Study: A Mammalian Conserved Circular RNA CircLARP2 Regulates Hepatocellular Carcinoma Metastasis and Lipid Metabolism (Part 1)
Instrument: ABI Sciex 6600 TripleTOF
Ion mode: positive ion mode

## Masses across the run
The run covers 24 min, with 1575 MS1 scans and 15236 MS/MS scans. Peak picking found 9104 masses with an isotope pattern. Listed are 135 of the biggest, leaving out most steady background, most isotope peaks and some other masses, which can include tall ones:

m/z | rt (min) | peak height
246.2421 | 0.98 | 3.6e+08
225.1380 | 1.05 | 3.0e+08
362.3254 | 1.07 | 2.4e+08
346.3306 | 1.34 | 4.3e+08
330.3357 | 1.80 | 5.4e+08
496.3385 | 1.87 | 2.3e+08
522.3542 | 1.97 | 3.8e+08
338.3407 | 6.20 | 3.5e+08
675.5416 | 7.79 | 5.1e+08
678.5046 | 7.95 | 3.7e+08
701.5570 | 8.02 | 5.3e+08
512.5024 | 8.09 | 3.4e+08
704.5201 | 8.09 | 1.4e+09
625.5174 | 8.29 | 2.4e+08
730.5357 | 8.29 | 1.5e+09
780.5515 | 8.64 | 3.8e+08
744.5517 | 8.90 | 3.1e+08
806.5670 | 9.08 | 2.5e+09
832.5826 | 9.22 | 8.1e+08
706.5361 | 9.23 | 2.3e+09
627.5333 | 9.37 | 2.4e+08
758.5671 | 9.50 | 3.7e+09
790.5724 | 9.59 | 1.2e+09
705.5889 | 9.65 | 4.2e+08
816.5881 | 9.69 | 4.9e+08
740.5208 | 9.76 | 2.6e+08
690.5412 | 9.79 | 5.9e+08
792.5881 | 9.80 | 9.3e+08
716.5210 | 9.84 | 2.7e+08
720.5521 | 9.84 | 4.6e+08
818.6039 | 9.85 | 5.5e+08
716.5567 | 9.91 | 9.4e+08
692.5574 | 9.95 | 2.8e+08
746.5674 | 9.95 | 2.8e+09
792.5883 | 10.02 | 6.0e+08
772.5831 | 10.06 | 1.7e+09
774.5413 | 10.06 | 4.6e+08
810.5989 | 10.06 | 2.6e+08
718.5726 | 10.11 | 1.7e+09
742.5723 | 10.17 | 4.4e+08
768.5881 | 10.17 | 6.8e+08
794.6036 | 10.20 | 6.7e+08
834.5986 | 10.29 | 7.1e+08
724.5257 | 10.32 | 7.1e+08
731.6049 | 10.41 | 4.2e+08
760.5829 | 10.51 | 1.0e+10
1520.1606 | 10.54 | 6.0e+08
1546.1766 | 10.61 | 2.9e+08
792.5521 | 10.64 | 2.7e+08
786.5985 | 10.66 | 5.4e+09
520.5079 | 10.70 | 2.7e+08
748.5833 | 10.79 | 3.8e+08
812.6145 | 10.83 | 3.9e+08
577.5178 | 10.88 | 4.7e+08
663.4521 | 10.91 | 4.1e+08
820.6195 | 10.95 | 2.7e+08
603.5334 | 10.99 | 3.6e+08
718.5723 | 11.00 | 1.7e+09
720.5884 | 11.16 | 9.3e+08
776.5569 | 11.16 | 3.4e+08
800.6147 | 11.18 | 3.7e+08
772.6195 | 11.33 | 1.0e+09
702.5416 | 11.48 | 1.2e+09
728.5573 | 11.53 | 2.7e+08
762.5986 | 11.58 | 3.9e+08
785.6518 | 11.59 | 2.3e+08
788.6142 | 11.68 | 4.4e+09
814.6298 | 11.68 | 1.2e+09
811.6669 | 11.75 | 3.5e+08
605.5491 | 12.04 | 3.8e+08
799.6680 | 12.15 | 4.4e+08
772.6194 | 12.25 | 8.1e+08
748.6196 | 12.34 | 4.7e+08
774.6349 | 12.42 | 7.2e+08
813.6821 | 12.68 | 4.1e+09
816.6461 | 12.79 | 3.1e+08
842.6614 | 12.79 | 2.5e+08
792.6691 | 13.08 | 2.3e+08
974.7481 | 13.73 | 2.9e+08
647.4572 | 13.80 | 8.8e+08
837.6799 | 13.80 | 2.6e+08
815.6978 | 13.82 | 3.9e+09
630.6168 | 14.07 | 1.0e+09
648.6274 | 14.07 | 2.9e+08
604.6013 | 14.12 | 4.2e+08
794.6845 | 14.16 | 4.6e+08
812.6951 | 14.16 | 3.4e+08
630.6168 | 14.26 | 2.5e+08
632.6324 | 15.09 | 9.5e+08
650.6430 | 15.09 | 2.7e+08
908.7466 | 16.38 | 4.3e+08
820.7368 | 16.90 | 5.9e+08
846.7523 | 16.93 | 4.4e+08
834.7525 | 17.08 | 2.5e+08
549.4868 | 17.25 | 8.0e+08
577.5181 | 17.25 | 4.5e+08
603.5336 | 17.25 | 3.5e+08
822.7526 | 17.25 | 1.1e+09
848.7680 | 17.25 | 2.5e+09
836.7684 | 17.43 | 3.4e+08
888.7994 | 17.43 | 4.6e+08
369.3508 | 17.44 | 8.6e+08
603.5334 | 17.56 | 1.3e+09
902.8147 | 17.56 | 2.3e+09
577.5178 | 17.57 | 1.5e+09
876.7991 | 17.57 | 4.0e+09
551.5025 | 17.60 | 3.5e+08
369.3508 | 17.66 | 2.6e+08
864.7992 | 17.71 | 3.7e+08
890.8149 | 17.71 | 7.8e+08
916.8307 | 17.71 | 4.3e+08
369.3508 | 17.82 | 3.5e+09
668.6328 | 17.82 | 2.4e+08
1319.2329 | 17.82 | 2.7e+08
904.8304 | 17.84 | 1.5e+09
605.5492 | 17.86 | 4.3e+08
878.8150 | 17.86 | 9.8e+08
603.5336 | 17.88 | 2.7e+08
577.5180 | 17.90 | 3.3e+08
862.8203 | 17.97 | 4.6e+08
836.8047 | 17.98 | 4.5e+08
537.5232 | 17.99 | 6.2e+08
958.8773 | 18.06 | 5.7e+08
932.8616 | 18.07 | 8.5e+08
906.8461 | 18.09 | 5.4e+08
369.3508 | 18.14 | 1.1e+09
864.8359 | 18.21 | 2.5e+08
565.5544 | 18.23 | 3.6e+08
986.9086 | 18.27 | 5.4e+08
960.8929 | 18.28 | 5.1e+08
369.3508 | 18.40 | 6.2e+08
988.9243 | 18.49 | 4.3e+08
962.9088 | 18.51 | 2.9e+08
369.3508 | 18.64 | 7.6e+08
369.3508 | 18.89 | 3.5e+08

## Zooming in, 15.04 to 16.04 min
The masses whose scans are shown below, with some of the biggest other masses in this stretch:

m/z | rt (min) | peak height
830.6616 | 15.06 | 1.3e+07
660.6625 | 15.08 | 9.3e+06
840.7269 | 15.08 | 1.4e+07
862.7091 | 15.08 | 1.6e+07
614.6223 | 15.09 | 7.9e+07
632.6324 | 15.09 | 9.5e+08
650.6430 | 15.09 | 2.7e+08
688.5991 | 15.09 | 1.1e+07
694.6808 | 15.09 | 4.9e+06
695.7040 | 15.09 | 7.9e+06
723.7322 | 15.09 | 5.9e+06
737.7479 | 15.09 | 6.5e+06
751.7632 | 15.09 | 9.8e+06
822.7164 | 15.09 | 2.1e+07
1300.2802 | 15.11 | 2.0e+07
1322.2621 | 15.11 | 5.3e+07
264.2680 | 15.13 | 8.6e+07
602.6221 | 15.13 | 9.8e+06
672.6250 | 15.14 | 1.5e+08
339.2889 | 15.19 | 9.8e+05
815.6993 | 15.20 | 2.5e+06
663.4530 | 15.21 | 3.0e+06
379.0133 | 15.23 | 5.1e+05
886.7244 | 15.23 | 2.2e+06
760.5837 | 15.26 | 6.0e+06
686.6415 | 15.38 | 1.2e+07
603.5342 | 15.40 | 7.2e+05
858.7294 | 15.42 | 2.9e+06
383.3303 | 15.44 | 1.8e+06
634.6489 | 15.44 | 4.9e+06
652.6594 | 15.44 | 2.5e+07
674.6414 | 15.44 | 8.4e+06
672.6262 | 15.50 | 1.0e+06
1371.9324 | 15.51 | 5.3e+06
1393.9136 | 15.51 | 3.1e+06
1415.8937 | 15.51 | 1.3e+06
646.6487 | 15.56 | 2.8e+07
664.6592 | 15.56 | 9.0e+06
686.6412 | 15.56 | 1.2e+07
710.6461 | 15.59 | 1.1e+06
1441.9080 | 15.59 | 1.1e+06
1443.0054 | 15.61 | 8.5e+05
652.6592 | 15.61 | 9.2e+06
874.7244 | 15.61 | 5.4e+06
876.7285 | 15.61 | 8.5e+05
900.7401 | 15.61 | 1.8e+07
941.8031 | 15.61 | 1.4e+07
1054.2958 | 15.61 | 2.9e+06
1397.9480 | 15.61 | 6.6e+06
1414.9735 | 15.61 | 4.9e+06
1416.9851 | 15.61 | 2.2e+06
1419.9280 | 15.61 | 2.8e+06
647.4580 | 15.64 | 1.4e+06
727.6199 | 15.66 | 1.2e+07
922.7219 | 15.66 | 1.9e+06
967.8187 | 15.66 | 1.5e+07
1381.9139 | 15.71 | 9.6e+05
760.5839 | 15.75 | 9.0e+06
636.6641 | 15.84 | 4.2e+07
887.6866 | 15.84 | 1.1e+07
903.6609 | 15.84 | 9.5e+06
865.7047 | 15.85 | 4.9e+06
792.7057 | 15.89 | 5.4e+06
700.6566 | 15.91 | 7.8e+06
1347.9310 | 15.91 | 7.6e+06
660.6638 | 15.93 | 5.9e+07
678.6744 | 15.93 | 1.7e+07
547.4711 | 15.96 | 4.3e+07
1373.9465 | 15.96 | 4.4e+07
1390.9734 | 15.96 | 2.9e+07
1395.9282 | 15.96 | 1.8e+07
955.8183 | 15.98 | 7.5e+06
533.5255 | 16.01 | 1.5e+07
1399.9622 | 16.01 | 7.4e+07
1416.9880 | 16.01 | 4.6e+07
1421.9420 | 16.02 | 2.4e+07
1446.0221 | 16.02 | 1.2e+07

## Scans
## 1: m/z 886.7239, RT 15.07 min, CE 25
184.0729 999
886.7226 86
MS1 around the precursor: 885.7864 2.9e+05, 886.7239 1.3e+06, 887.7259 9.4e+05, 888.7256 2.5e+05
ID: Fragments are those of a phosphatidylcholine. Mass fits PC 43:1, C51H100NO8P, as [M+H]+.
Fragment ions:
- m/z 184.0729 C5H15NO4P+
- m/z 886.7226 precursor

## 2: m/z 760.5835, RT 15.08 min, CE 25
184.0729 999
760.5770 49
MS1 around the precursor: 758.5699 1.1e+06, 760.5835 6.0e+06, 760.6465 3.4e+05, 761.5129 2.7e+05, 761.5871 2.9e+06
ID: Likely formula C42H82NO8P ([M+H]+, ion C42H83NO8P+). (p = 0.94).
Fragment ions:
- m/z 184.0729 C5H15NO4P+
- m/z 760.5770 precursor

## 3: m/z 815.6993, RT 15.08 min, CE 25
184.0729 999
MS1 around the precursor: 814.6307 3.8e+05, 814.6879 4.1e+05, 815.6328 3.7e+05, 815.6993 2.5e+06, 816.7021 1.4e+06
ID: Likely formula C47H95N2O6P ([M+H]+, ion C47H96N2O6P+). (p = 0.95). Likely class: Sphingolipids.
Fragment ions:
- m/z 184.0729 C5H15NO4P+

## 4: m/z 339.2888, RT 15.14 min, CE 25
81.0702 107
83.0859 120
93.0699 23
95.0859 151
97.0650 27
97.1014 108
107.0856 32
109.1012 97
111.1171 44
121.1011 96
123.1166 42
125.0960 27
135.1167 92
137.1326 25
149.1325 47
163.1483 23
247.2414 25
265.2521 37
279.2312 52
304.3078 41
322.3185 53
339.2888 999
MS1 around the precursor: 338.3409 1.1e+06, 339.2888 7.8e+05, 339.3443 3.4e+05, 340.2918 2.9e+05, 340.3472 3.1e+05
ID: Composition C21H39O3+; not identified further. Possibly formed in the source. (p = 1.00).
Fragment ions:
- m/z 81.0702 C6H9+
- m/z 83.0859 C6H11+
- m/z 93.0699 C7H9+
- m/z 95.0859 C7H11+
- m/z 97.0650 C6H9O+
- m/z 97.1014 C7H13+
- m/z 107.0856 C8H11+
- m/z 109.1012 C8H13+
- m/z 111.1171 C8H15+
- m/z 121.1011 C9H13+
- m/z 123.1166 C9H15+
- m/z 125.0960 C8H13O+
- m/z 135.1167 C10H15+
- m/z 137.1326 C10H17+
- m/z 149.1325 C11H17+
- m/z 163.1483 C12H19+
- m/z 247.2414 C18H31+
- m/z 265.2521 C18H33O+
- m/z 279.2312 C18H31O2+
- m/z 339.2888 precursor

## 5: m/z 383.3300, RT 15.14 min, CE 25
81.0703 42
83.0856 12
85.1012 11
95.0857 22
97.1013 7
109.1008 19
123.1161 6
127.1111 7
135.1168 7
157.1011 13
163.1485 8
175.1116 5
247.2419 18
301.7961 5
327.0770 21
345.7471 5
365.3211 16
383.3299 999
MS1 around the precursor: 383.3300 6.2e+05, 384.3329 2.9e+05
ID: Composition C27H43O+; not identified further. (p = 1.00). Likely class: Steroids and steroid derivatives.
Fragment ions:
- m/z 81.0703 C6H9+
- m/z 83.0856 C6H11+
- m/z 85.1012 C6H13+
- m/z 95.0857 C7H11+
- m/z 97.1013 C7H13+
- m/z 109.1008 C8H13+
- m/z 123.1161 C9H15+
- m/z 127.1111 C8H15O+
- m/z 135.1168 C10H15+
- m/z 157.1011 C12H13+
- m/z 163.1485 C12H19+
- m/z 175.1116 C12H15O+
- m/z 247.2419 C18H31+
- m/z 365.3211 C27H41+
- m/z 383.3299 precursor
Candidates, with the chance of each:
- 15% 3,5-cholestadien-7-one, CC(C)CCCC(C)C1CCC2C3C(=O)C=C4C=CCCC4(C)C3CCC12C as [M+H]+
- 15% Cholest-4,6-Dien-3-One, CC(C)CCCC(C)C1CCC2C3C=CC4=CC(=O)CCC4(C)C3CCC12C as [M+H]+
- 4% CC(C)CCCC(C)C1CCC2C3C(C=O)=C4C=CCCC4(C)C3CCC12C as [M+H]+
- 4% 7-Oxocholesterol, CC(C)CCCC(C)C1CCC2C3C(=O)C=C4CC(O)CCC4(C)C3CCC12C as [M+H-H2O]+
- 62% none of these

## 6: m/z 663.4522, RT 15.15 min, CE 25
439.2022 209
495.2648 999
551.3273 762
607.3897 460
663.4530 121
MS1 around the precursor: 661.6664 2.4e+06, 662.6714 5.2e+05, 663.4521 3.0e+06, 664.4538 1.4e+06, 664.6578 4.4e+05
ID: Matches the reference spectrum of Tris(2,4-di-tert-butylphenyl)phosphate. Formula C42H63O4P, ion [M+H]+, structure CC(C)(C)c1ccc(OP(=O)(Oc2ccc(C(C)(C)C)cc2C(C)(C)C)Oc2ccc(C(C)(C)C)cc2C(C)(C)C)c(C(C)(C)C)c1.
Fragment ions:
- m/z 495.2648 C30H40O4P+
- m/z 551.3273 C34H48O4P+
- m/z 607.3897 C38H56O4P+
- m/z 663.4530 precursor

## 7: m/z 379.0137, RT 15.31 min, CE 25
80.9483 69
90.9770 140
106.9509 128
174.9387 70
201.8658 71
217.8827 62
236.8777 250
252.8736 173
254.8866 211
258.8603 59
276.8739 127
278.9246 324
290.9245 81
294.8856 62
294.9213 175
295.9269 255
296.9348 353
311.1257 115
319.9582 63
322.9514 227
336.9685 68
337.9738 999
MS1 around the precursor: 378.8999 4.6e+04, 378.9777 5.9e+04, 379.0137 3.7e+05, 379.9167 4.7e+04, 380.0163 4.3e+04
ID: Reads as inorganic or metal-containing ion. (p = 0.80)

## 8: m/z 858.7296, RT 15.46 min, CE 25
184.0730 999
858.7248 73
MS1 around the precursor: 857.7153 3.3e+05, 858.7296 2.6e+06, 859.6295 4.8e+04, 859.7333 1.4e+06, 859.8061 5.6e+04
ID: [M+H]+ of PC O-42:1, C50H100NO7P. (p = 1.00).
Fragment ions:
- m/z 184.0730 C5H15NO4P+
- m/z 858.7248 precursor

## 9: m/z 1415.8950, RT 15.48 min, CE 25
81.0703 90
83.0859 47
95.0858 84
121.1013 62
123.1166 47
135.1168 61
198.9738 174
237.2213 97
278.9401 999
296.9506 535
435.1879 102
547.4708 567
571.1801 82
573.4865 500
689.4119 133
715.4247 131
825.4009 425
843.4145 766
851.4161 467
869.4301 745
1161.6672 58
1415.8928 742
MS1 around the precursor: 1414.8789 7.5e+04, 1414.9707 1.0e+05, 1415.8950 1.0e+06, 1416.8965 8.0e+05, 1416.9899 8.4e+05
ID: By mass alone: 135.1168 C10H15+, 121.1013 C9H13+, 95.0858 C7H11+, 81.0703 C6H9+.

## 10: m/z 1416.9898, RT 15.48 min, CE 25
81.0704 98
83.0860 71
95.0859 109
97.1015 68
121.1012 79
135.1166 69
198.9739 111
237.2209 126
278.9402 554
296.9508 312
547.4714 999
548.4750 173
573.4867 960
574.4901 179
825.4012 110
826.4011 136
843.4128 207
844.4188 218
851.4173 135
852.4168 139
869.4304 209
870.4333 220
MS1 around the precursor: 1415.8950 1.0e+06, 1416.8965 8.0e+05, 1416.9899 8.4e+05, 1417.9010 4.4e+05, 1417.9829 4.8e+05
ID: By mass alone: 135.1166 C10H15+, 121.1012 C9H13+, 97.1015 C7H13+, 95.0859 C7H11+, 83.0860 C6H11+, 81.0704 C6H9+.

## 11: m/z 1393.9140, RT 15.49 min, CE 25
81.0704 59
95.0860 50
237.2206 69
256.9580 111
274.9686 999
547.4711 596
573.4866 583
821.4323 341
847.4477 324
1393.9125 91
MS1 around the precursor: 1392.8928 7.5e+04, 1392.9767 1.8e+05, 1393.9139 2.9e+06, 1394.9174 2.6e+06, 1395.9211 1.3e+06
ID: Tentatively the lipid CL 66:5 (C75H136O17P2, [M+Na]+). Much of the strong signal is not assigned to this ion.

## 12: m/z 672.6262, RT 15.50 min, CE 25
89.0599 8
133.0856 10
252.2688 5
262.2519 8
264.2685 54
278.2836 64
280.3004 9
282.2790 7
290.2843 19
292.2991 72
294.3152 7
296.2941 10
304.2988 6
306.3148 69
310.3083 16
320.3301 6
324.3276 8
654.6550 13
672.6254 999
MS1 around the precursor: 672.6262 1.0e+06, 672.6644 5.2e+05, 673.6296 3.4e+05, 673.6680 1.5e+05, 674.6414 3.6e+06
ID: Composition C42H83NNaO3+; not identified further. Another ion of the same compound would help confirm this.

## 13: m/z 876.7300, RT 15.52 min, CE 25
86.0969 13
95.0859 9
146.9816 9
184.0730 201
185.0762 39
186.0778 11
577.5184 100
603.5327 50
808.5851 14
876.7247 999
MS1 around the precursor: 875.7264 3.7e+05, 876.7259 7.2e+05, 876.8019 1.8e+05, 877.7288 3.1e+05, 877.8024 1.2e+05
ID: Tentatively the lipid PC 42:0 (C50H100NO8P, [M+H]+). What was isolated is the M+2 isotope of that ion. (p = 0.59)

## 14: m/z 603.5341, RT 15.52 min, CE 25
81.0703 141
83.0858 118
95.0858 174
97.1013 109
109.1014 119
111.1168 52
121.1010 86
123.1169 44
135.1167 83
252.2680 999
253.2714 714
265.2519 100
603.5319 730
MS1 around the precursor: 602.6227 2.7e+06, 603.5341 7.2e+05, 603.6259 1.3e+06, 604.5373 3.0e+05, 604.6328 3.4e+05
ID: Tentative composition C39H71O4+. The call may need more than this one scan. Much of the strong signal is not assigned to this ion. The spectrum may be mixed.

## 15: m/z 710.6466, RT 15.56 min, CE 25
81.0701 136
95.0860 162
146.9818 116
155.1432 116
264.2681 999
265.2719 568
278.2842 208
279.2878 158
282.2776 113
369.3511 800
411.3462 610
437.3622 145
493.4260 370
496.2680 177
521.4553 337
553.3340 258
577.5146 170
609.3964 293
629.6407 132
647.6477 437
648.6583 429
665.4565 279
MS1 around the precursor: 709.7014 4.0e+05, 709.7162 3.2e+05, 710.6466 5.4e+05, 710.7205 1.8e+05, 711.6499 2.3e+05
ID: By mass alone: 155.1432 C10H19O+, 95.0860 C7H11+, 81.0701 C6H9+.

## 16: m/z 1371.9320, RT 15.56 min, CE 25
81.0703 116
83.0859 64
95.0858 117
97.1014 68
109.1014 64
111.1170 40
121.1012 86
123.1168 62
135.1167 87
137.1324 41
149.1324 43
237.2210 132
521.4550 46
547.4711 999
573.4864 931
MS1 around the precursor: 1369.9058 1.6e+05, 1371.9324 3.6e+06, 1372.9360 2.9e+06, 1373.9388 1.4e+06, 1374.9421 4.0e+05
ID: Elutes with scan 11, and the two masses fit one molecule, C75H136O17P2, as [M+Na]+ there and [M+H]+ here. That would make the ion C75H137O17P2+.

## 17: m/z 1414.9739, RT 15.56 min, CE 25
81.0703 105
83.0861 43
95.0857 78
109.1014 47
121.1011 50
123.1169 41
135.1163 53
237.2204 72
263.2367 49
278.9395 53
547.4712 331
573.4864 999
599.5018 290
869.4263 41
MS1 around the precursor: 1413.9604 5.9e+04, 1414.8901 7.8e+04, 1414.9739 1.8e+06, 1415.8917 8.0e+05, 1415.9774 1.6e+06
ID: Tentative composition C77H142NO17P2+. Much of the strong signal is not assigned to this ion.

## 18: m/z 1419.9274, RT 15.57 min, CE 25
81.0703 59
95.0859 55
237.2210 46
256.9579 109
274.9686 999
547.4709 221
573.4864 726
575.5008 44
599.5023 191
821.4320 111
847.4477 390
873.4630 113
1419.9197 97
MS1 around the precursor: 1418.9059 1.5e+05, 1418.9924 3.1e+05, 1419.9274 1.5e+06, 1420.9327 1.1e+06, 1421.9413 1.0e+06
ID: Elutes with scan 17, and together they fit one molecule, C77H138O17P2, as [M+NH4]+ there and [M+Na]+ here. The ion is then C77H138NaO17P2+.

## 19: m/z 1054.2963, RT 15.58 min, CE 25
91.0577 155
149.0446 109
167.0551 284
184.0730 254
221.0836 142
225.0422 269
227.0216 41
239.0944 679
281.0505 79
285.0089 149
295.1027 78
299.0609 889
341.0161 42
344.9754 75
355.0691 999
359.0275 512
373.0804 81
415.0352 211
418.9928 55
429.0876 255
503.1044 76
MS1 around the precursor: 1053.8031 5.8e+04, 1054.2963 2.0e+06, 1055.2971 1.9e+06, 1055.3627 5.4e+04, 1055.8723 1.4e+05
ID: Reads as siloxane background ion. (p = 0.95)

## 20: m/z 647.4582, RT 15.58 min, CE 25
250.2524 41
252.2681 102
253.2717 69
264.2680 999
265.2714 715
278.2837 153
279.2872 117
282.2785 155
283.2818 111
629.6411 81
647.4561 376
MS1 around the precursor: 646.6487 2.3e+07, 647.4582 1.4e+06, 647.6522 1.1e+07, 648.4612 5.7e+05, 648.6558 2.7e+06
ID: Composition C42H64O3P+; not identified further. A better scan would help confirm this. Much of the strong signal is not assigned to this ion. The spectrum may be mixed.

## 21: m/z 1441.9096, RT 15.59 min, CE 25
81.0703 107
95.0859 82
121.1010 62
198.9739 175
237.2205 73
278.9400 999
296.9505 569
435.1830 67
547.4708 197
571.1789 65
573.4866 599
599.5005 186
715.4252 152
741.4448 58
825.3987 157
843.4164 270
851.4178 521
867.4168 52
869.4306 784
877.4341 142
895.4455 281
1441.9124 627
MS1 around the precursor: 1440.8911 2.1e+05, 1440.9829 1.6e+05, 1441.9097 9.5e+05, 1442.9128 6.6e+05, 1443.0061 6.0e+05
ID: Appears at about the same time as scan 17, and together they fit one molecule, C77H138O17P2, as [M+NH4]+ there and [M+2Na-H]+ here. Going by this scan only: By mass alone: 121.1010 C9H13+, 95.0859 C7H11+, 81.0703 C6H9+.

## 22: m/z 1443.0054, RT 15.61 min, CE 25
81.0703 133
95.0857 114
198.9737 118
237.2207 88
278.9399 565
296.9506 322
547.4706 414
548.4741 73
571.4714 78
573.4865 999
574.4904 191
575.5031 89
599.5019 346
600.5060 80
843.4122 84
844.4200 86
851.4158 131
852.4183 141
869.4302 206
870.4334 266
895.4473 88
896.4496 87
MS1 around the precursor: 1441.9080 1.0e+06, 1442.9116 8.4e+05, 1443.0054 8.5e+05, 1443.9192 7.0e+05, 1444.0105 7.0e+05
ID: By mass alone: 95.0857 C7H11+, 81.0703 C6H9+.

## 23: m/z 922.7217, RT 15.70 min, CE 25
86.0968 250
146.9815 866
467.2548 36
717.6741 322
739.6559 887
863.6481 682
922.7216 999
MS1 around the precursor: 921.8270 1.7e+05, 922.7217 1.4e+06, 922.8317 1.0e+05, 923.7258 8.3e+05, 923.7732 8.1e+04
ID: [M+Na]+ of PC 44:1, C52H102NO8P. Another ion of the same compound would help confirm this. (p = 0.93).
Fragment ions:
- m/z 86.0968 C5H12N+
- m/z 146.9815 C2H5NaO4P+
- m/z 739.6559 C47H88NaO4+
- m/z 863.6481 C49H93NaO8P+
- m/z 922.7216 precursor

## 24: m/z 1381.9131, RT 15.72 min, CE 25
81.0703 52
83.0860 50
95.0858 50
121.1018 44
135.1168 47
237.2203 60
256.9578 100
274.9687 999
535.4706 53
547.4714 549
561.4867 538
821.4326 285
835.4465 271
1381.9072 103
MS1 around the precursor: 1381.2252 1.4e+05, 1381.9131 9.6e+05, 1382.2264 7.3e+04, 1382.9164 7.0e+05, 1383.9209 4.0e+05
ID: By mass alone: 83.0860 C6H11+, 81.0703 C6H9+.

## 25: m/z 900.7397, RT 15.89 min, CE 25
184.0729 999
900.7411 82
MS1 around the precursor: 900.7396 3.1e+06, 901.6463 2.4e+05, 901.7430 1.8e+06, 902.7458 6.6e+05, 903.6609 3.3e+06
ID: Comes out with scan 23, and together they fit one molecule, C52H102NO8P, as [M+Na]+ there and [M+H]+ here. That would make the ion C52H103NO8P+.
Fragment ions:
- m/z 184.0729 C5H15NO4P+
- m/z 900.7411 precursor

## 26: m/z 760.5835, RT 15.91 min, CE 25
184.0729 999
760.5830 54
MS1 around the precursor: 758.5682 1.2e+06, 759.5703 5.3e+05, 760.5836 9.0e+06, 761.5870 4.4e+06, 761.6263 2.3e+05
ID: Likely formula C42H82NO8P ([M+H]+, ion C42H83NO8P+). (p = 0.94).
Fragment ions:
- m/z 184.0729 C5H15NO4P+
- m/z 760.5830 precursor

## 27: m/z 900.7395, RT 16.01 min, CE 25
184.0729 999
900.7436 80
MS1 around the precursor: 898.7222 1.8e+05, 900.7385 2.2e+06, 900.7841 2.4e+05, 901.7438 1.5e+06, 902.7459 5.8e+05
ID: This mass peaks at the same time as that of scan 23, and the two masses fit one molecule, C52H102NO8P, as [M+Na]+ there and [M+H]+ here. So this ion is probably C52H103NO8P+.
Fragment ions:
- m/z 184.0729 C5H15NO4P+
- m/z 900.7436 precursor

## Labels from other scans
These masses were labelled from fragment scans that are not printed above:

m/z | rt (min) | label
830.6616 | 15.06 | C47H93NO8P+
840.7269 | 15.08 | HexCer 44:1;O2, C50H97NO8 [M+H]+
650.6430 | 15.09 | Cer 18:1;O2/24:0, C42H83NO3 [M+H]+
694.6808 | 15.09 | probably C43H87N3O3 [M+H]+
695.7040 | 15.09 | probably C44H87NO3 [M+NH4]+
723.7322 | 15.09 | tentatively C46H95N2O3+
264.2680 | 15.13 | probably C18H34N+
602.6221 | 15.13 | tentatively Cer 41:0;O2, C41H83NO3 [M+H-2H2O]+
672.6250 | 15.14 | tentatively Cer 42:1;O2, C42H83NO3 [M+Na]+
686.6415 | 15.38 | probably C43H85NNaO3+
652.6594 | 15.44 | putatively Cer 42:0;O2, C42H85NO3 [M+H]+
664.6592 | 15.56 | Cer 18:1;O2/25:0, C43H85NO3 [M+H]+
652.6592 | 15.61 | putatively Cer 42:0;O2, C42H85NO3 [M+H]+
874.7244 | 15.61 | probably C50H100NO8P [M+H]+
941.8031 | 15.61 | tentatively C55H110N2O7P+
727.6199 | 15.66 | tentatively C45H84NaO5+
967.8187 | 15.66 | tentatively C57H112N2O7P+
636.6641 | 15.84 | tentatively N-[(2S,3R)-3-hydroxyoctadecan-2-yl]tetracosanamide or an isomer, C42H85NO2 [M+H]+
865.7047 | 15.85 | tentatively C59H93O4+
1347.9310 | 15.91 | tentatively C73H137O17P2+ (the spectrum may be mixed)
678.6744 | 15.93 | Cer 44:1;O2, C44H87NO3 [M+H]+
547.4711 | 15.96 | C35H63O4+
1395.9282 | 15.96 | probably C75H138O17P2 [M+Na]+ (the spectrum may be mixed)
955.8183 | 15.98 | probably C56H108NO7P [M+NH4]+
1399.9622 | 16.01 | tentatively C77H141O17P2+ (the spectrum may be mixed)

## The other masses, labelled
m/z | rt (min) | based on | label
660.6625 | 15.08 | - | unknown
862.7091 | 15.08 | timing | probably [M+Na]+ of the molecule that gives 840.7269 (HexCer 44:1;O2)
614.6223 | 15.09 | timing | probably [M+H-2H2O]+ of the molecule that gives 650.6430 (Cer 18:1;O2/24:0)
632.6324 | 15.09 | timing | probably [M+H-H2O]+ of the molecule that gives 650.6430 (Cer 18:1;O2/24:0)
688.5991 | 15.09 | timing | probably [M+K]+ of the molecule that gives 650.6430 (Cer 18:1;O2/24:0)
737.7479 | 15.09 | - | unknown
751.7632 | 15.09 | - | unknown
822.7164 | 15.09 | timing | probably [M+H-H2O]+ of the molecule that gives 840.7269 (HexCer 44:1;O2)
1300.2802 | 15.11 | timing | probably [2M+H]+ of the molecule that gives 650.6430 (Cer 18:1;O2/24:0)
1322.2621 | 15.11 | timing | probably [2M+Na]+ of the molecule that gives 650.6430 (Cer 18:1;O2/24:0)
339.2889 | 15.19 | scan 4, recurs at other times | C21H39O3+ (perhaps background, or a peak's tail)
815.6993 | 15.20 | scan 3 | probably C47H95N2O6P [M+H]+
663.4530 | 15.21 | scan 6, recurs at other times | putatively Tris(2,4-di-tert-butylphenyl)phosphate, C42H63O4P [M+H]+, usually a lab contaminant (perhaps background, or a peak's tail)
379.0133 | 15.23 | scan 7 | probably an inorganic or metal-containing ion
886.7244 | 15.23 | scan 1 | PC 43:1, C51H100NO8P [M+H]+
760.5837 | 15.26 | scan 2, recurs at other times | probably C42H82NO8P [M+H]+ (perhaps background, or a peak's tail)
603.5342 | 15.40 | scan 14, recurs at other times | tentatively C39H71O4+ (the spectrum may be mixed) (perhaps background, or a peak's tail)
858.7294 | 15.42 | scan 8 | PC O-42:1, C50H100NO7P [M+H]+
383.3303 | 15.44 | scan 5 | C27H43O+
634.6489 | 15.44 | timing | probably [M+H-H2O]+ of the molecule that gives 652.6594 (putatively Cer 42:0;O2)
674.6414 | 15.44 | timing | probably [M+Na]+ of the molecule that gives 652.6594 (putatively Cer 42:0;O2)
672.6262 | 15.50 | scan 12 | probably C42H83NNaO3+
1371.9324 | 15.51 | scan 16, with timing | probably [M+H]+ of the molecule that gives 1393.9136 (tentatively CL 66:5)
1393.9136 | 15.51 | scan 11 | tentatively CL 66:5, C75H136O17P2 [M+Na]+ (the spectrum may be mixed)
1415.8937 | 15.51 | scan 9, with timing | probably [M+2Na-H]+ of the molecule that gives 1393.9136 (tentatively CL 66:5)
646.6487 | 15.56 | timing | probably [M+H-H2O]+ of the molecule that gives 664.6592 (Cer 18:1;O2/25:0)
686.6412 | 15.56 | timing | probably [M+Na]+ of the molecule that gives 664.6592 (Cer 18:1;O2/25:0)
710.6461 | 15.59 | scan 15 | unknown
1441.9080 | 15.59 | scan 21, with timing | probably [M+2Na-H]+ of the molecule that gives 1414.9735 (tentatively C77H138O17P2)
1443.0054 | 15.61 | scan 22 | unknown
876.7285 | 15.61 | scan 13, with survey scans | probably an isotope peak of 874.7244
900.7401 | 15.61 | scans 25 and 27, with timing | probably [M+H]+ of the molecule that gives 922.7219 (likely PC 44:1)
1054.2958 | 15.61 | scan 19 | probably a siloxane background ion
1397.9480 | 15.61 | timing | probably [M+H]+ of the molecule that gives 1414.9735 (tentatively C77H138O17P2)
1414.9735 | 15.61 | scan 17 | tentatively C77H142NO17P2+ (the spectrum may be mixed), which with 1397.9480, 1419.9280 and 1441.9080 fits [M+NH4]+ of C77H138O17P2
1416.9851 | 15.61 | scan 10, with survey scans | probably an isotope peak of 1414.9735
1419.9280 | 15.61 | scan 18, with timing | probably [M+Na]+ of the molecule that gives 1414.9735 (tentatively C77H138O17P2)
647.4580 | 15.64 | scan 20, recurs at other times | probably C42H64O3P+ (the spectrum may be mixed) (perhaps background, or a peak's tail)
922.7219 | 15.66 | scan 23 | likely PC 44:1, C52H102NO8P [M+Na]+
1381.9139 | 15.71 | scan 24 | unknown
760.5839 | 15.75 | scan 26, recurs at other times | probably C42H82NO8P [M+H]+ (perhaps background, or a peak's tail)
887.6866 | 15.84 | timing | probably [M+Na]+ of the molecule that gives 865.7047 (tentatively C59H92O4)
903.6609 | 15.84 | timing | probably [M+K]+ of the molecule that gives 865.7047 (tentatively C59H92O4)
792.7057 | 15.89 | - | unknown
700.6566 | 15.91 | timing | probably [M+Na]+ of the molecule that gives 678.6744 (Cer 44:1;O2)
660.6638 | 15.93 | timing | probably [M+H-H2O]+ of the molecule that gives 678.6744 (Cer 44:1;O2)
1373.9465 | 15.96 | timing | probably [M+H]+ of the molecule that gives 1395.9282 (C75H138O17P2)
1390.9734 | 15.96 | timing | probably [M+NH4]+ of the molecule that gives 1395.9282 (C75H138O17P2)
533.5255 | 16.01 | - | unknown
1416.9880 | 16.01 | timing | probably [M+NH4]+ of the molecule that gives 1399.9622 (tentatively C77H140O17P2)
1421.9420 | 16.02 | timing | probably [M+Na]+ of the molecule that gives 1399.9622 (tentatively C77H140O17P2)
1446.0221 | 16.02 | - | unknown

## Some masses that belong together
- At 15.08 min, 3 masses probably come from one molecule, HexCer 44:1;O2 (C50H97NO8): 840.7269 [M+H]+, 862.7091 [M+Na]+ and 822.7164 [M+H-H2O]+.
- At 15.09 min, 6 masses probably come from one molecule, Cer 18:1;O2/24:0 (C42H83NO3): 650.6430 [M+H]+, 688.5991 [M+K]+, 632.6324 [M+H-H2O]+, 614.6223 [M+H-2H2O]+, 1300.2802 [2M+H]+ and 1322.2621 [2M+Na]+.
- At 15.44 min, 3 masses probably come from one molecule, putatively Cer 42:0;O2 (C42H85NO3): 652.6594 [M+H]+, 674.6414 [M+Na]+ and 634.6489 [M+H-H2O]+.
- At 15.51 min, 3 masses probably come from one molecule, tentatively CL 66:5 (C75H136O17P2): 1393.9136 [M+Na]+, 1371.9324 [M+H]+ and 1415.8937 [M+2Na-H]+.
- At 15.56 min, 3 masses probably come from one molecule, Cer 18:1;O2/25:0 (C43H85NO3): 664.6592 [M+H]+, 686.6412 [M+Na]+ and 646.6487 [M+H-H2O]+.
- At 15.61 min, 4 masses probably come from one molecule, C77H138O17P2: 1414.9735 [M+NH4]+, 1397.9480 [M+H]+, 1419.9280 [M+Na]+ and 1441.9080 [M+2Na-H]+.
- At 15.66 min, 2 masses probably come from one molecule, likely PC 44:1 (C52H102NO8P): 922.7219 [M+Na]+ and 900.7401 [M+H]+.
- At 15.85 min, 3 masses probably come from one molecule, C59H92O4: 865.7047 [M+H]+, 887.6866 [M+Na]+ and 903.6609 [M+K]+.
- At 15.93 min, 3 masses probably come from one molecule, Cer 44:1;O2 (C44H87NO3): 678.6744 [M+H]+, 700.6566 [M+Na]+ and 660.6638 [M+H-H2O]+.
- At 15.96 min, 3 masses probably come from one molecule, C75H138O17P2: 1395.9282 [M+Na]+, 1373.9465 [M+H]+ and 1390.9734 [M+NH4]+.
- At 16.01 min, 3 masses probably come from one molecule, C77H140O17P2: 1399.9622 [M+H]+, 1421.9420 [M+Na]+ and 1416.9880 [M+NH4]+.